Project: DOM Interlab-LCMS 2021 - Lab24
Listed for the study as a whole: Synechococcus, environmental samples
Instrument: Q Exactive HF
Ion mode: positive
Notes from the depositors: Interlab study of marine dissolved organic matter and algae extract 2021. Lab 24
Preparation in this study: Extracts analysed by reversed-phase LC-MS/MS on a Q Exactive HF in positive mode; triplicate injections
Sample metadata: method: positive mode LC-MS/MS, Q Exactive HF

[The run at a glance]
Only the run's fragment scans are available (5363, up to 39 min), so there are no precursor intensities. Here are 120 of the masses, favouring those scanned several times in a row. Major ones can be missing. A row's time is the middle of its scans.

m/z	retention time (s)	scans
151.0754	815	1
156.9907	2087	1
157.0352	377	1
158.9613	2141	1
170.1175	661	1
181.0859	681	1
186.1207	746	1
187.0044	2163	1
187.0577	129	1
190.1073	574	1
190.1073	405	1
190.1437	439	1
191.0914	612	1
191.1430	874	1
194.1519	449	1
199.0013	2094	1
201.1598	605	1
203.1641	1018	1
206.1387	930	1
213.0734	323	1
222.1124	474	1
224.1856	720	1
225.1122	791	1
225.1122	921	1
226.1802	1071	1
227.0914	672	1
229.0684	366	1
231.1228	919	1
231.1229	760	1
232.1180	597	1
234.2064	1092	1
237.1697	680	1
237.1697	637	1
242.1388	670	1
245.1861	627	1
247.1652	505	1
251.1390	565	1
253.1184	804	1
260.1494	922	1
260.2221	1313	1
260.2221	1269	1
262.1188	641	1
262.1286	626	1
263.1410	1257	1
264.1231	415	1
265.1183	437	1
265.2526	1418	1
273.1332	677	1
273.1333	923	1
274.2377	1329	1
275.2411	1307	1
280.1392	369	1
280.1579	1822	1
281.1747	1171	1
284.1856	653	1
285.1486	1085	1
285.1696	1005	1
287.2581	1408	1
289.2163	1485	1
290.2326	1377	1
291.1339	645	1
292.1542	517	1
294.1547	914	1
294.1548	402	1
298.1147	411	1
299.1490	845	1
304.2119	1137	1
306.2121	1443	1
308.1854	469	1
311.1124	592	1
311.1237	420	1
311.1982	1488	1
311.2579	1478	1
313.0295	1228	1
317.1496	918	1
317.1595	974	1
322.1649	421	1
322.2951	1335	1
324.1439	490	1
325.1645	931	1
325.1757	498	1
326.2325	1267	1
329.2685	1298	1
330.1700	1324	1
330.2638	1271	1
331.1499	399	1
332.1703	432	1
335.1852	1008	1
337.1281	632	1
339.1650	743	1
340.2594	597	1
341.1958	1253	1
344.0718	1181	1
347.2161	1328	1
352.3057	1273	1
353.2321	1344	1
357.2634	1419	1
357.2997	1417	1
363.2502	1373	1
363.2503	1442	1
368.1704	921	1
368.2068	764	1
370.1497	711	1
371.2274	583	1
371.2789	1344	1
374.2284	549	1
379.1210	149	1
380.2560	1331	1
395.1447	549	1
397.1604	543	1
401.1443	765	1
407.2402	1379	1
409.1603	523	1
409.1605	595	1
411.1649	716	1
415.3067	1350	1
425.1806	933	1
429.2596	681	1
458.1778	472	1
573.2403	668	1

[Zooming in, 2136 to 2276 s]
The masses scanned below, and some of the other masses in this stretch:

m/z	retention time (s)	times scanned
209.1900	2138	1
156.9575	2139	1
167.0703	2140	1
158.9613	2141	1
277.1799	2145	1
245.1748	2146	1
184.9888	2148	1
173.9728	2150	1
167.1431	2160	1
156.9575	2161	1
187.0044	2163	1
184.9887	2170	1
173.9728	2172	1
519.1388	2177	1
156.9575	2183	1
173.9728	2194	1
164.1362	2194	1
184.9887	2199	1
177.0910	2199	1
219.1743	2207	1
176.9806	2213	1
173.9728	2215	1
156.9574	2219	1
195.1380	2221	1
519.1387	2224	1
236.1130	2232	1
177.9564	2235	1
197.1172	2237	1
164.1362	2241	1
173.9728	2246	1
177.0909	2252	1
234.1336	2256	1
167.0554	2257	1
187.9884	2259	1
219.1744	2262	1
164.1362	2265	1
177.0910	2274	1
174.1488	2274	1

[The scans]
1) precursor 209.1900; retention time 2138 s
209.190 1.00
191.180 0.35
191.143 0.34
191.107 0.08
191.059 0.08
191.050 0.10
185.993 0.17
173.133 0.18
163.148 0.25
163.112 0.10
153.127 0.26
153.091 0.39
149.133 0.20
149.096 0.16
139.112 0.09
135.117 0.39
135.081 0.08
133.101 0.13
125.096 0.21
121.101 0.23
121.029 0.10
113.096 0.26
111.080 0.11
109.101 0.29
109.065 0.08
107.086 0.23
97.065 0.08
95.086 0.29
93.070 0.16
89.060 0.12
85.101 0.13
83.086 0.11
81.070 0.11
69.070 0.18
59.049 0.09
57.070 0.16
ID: Ion formula C14H25O+; adduct and structure open. Estimated probability 1.00.
Peak formulas, by exact mass: m/z 57.070 C4H9+ | m/z 59.049 C3H7O+ | m/z 69.070 C5H9+ | m/z 81.070 C6H9+ | m/z 83.086 C6H11+ | m/z 85.101 C6H13+ | m/z 93.070 C7H9+ | m/z 95.086 C7H11+ | m/z 97.065 C6H9O+ | m/z 107.086 C8H11+ | m/z 109.065 C7H9O+ | m/z 109.101 C8H13+ | m/z 111.080 C7H11O+ loss of C7H14 | m/z 113.096 C7H13O+ loss of C7H12 | m/z 121.101 C9H13+ loss of C5H12O | m/z 125.096 C8H13O+ loss of C6H12 | m/z 135.117 C10H15+ loss of C4H10O | m/z 139.112 C9H15O+ loss of C5H10 | m/z 149.133 C11H17+ loss of C3H8O | m/z 153.127 C10H17O+ loss of C4H8 | m/z 163.148 C12H19+ loss of C2H6O | m/z 191.180 C14H23+ loss of H2O | m/z 209.190 C14H25O+ (precursor)

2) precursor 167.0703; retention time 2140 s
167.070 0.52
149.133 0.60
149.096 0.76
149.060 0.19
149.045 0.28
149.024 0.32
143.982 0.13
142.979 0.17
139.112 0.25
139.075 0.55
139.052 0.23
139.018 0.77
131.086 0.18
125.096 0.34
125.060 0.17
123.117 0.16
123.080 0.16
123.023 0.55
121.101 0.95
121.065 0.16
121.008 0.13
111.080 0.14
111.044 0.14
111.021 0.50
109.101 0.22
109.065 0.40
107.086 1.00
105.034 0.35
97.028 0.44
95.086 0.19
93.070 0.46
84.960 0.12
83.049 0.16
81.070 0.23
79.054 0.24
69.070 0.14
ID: Ion C9H11O3+, likely [M+H]+ of C9H10O3; structure open.

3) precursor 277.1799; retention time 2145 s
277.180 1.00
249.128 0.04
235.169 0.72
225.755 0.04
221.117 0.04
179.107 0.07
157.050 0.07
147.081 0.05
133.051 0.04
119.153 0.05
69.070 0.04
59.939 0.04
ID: Ion C17H25O3+, likely [M+H]+ of C17H24O3; structure open. Estimated probability 0.71.
Peak formulas, by exact mass: m/z 69.070 C5H9+ | m/z 147.081 C10H11O+ | m/z 179.107 C11H15O2+ loss of C6H10O | m/z 221.117 C13H17O3+ loss of C4H8 | m/z 235.169 C15H23O2+ loss of C2H2O | m/z 277.180 C17H25O3+ (precursor)
Structure candidates for C17H24O3 [M+H]+, most likely first: (3,6-ditert-butyl-2-formylphenyl) acetate, CC(=O)Oc1c(C(C)(C)C)ccc(C(C)(C)C)c1C=O: 0.09 | (2,6-ditert-butyl-4-formylphenyl) acetate, CC(=O)Oc1c(C(C)(C)C)cc(C=O)cc1C(C)(C)C: 0.04 | CC(=O)OC=C1C=C(C(C)(C)C)C(=O)C(C(C)(C)C)=C1: 0.03 | something else: 0.84

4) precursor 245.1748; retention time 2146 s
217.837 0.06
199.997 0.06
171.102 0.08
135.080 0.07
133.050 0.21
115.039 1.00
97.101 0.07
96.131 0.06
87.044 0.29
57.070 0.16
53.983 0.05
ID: Ion C13H25O4+, likely [M+H]+ of C13H24O4; structure open. Estimated probability 0.79. Likely class: Fatty Acyls.
Peak formulas, by exact mass: m/z 57.070 C4H9+ | m/z 87.044 C4H7O2+ | m/z 97.101 C7H13+ | m/z 115.039 C5H7O3+ | m/z 133.050 C5H9O4+ | m/z 171.102 C9H15O3+ loss of C4H10O

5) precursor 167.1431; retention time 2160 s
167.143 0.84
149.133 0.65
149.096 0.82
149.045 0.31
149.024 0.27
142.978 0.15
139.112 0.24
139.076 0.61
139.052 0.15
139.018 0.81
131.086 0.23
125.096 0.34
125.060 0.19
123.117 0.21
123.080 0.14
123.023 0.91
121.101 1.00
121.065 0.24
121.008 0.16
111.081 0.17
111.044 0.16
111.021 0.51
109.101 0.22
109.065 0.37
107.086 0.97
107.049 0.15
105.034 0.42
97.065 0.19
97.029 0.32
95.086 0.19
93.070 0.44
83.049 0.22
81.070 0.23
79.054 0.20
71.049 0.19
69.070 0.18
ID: Ion formula C11H19O+; adduct and structure open.

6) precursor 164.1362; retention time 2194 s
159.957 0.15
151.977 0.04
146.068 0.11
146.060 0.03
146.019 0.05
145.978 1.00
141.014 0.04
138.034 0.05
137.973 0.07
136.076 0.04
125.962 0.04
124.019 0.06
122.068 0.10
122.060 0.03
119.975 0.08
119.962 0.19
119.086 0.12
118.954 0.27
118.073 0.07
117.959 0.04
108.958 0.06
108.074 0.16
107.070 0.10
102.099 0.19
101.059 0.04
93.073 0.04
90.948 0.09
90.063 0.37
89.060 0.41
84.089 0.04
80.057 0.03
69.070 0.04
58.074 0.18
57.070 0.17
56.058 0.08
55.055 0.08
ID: Losses from the precursor: C4H8 to 108.074. No confident formula. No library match.

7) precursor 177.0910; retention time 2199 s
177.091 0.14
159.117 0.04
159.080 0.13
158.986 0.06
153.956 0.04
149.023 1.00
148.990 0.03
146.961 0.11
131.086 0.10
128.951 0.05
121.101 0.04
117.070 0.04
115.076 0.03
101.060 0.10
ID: Ion formula C11H13O2+; adduct and structure open. Some main peaks are unassigned, so the spectrum may be mixed.

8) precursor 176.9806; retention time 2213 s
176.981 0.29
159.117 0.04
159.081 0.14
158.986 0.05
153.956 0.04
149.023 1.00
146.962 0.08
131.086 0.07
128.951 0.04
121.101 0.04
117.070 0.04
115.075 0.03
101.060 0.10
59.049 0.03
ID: No confident formula. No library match.

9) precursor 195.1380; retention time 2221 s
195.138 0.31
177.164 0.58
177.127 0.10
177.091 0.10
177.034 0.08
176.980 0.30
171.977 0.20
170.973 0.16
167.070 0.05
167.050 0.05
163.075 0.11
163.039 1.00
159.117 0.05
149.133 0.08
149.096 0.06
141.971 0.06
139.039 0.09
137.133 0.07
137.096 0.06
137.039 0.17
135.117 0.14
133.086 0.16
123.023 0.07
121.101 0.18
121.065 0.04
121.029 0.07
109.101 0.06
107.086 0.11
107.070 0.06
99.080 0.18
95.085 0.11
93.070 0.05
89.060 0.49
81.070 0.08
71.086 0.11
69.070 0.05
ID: Ion C12H19O2+, likely [M+H]+ of C12H18O2; structure open. Some main peaks are unassigned, so the spectrum may be mixed.

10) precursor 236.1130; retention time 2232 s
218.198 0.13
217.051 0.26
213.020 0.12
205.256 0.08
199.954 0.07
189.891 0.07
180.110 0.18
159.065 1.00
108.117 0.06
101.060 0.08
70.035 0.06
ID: Tentatively triacetin, CC(=O)OCC(COC(C)=O)OC(C)=O (C9H14O6, [M+NH4]+). This spectrum alone may not be enough to confirm it. Estimated probability 0.54.
Peak formulas, by exact mass: m/z 101.060 C5H9O2+ | m/z 159.065 C7H11O4+ loss of C2H7NO2
Structure candidates for C9H14O6 [M+NH4]+, most likely first: triacetin, CC(=O)OCC(COC(C)=O)OC(C)=O: 0.54 | 1,1-diacetyloxypropan-2-yl acetate, CC(=O)OC(C)C(OC(C)=O)OC(C)=O: 0.06 | something else: 0.40

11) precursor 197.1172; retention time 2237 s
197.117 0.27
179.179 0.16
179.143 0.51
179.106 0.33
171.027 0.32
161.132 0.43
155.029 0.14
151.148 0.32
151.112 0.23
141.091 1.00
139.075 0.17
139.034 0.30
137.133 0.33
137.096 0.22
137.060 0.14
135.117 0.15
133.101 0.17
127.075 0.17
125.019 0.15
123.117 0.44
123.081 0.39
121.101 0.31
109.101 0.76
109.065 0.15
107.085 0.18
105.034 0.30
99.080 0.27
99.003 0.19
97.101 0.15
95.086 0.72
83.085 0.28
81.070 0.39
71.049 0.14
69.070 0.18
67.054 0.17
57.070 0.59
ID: Ion C11H17O3+, likely [M+H]+ of C11H16O3; structure open. Estimated probability 0.82.
Peak formulas, by exact mass: m/z 57.070 C4H9+ | m/z 67.054 C5H7+ | m/z 69.070 C5H9+ | m/z 71.049 C4H7O+ | m/z 81.070 C6H9+ | m/z 83.085 C6H11+ | m/z 95.086 C7H11+ | m/z 97.101 C7H13+ | m/z 99.080 C6H11O+ loss of C5H6O2 | m/z 105.034 C7H5O+ | m/z 107.085 C8H11+ loss of C3H6O3 | m/z 109.065 C7H9O+ loss of C4H8O2 | m/z 109.101 C8H13+ loss of C3H4O3 | m/z 121.101 C9H13+ loss of C2H4O3 | m/z 123.081 C8H11O+ loss of C3H6O2 | m/z 123.117 C9H15+ loss of C2H2O3 | m/z 127.075 C7H11O2+ loss of C4H6O | m/z 133.101 C10H13+ loss of CH2O2 + H2O | m/z 135.117 C10H15+ loss of CH2O3 | m/z 137.060 C8H9O2+ loss of C3H8O | m/z 137.096 C9H13O+ loss of C2H4O2 | m/z 139.075 C8H11O2+ loss of C3H6O | m/z 141.091 C8H13O2+ loss of C3H4O | m/z 151.112 C10H15O+ loss of CH2O2 | m/z 179.106 C11H15O2+ loss of H2O | m/z 197.117 C11H17O3+ (precursor)

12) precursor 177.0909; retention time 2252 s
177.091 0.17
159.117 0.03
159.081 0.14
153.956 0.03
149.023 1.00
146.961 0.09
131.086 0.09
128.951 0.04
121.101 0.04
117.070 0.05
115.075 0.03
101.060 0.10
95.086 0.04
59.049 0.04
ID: Ion formula C11H13O2+; adduct and structure open. Some main peaks are unassigned, so the spectrum may be mixed.

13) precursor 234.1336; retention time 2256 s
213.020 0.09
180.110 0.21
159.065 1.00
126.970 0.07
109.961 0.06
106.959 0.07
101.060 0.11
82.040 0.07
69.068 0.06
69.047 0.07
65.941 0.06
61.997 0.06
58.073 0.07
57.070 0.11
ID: Ion C10H20NO5+, likely [M+NH4]+ of C10H16O5; structure open. Estimated probability 0.86.
Peak formulas, by exact mass: m/z 57.070 C4H9+ | m/z 101.060 C5H9O2+ | m/z 159.065 C7H11O4+ loss of C3H9NO
Structure candidates for C10H16O5 [M+NH4]+, most likely first: (2-acetyloxy-3-prop-2-enoxypropyl) acetate, C=CCOCC(COC(C)=O)OC(C)=O: 0.16 | something else: 0.84

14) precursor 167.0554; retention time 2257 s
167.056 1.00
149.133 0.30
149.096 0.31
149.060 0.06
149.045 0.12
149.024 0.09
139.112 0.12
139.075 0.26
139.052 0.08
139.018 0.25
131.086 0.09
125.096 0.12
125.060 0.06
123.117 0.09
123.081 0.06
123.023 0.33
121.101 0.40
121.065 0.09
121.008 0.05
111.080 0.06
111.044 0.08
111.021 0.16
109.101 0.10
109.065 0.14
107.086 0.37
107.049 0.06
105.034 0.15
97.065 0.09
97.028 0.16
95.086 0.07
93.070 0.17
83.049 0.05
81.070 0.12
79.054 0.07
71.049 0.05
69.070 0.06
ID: Losses from the precursor: H2O to 149.045. By mass alone: 149.045 C5H9O5+, 97.065 C6H9O+. No confident formula. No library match.

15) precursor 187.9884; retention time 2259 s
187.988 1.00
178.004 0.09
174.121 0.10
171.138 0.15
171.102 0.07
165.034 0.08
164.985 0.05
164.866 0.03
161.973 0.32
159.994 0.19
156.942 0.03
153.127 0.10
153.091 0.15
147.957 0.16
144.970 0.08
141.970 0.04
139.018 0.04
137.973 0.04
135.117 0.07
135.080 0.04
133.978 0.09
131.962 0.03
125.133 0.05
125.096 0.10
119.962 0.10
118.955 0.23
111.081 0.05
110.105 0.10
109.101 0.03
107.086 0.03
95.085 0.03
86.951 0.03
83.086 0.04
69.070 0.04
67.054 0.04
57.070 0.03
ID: Losses from the precursor: CO to 159.994. No confident formula. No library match.

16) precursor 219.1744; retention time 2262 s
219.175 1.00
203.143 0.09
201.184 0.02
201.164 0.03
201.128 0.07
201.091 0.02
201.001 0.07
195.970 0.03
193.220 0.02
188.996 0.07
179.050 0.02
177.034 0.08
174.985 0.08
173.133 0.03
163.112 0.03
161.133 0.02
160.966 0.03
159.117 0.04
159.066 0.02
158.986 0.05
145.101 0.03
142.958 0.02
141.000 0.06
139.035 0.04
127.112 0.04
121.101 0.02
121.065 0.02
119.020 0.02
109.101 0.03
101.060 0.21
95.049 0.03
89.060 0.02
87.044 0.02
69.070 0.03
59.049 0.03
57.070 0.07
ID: Tentative composition C15H23O+.

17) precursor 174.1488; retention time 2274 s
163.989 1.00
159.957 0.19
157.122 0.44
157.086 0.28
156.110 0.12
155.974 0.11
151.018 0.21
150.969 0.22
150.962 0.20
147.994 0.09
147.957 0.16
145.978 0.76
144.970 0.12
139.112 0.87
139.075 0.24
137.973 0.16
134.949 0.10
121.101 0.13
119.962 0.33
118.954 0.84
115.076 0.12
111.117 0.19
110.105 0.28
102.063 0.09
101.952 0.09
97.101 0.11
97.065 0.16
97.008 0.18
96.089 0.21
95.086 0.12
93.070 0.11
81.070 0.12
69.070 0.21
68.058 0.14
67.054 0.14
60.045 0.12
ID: Ion C9H20NO2+, likely [M+NH4]+ of C9H16O2; structure open. Some main peaks are unassigned, so the spectrum may be mixed.

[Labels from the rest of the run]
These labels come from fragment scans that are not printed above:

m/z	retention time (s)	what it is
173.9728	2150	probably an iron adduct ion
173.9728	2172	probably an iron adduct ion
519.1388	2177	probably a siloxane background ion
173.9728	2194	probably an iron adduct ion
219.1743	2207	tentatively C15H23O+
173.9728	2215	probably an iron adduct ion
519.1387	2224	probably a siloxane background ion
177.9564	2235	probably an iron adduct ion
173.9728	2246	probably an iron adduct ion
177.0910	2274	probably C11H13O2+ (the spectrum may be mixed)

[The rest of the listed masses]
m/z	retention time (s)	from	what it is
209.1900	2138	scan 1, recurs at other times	C14H25O+ (perhaps background, or a peak's tail)
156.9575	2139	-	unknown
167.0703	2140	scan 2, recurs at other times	probably C9H10O3 [M+H]+ (perhaps background, or a peak's tail)
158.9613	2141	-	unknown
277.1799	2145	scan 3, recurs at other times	probably C17H24O3 [M+H]+ (perhaps background, or a peak's tail)
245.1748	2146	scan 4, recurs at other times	probably C13H24O4 [M+H]+ (perhaps background, or a peak's tail)
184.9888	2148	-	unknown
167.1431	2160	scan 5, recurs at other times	probably C11H19O+ (perhaps background, or a peak's tail)
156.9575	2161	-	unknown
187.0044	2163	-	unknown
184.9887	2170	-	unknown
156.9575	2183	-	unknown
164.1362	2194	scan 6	unknown
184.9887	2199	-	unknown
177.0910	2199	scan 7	probably C11H13O2+ (the spectrum may be mixed)
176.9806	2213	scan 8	unknown
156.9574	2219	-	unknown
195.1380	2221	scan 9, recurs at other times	probably C12H18O2 [M+H]+ (the spectrum may be mixed) (perhaps background, or a peak's tail)
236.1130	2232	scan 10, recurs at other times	tentatively triacetin, C9H14O6 [M+NH4]+ (perhaps background, or a peak's tail)
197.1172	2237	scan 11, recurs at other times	probably C11H16O3 [M+H]+ (perhaps background, or a peak's tail)
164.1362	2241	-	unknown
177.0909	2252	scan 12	probably C11H13O2+ (the spectrum may be mixed)
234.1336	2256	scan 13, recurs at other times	probably C10H16O5 [M+NH4]+ (perhaps background, or a peak's tail)
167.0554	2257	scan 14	unknown
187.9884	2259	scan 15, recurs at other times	unknown (perhaps background, or a peak's tail)
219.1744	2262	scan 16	tentatively C15H23O+
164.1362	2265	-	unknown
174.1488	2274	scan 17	probably C9H16O2 [M+NH4]+ (the spectrum may be mixed)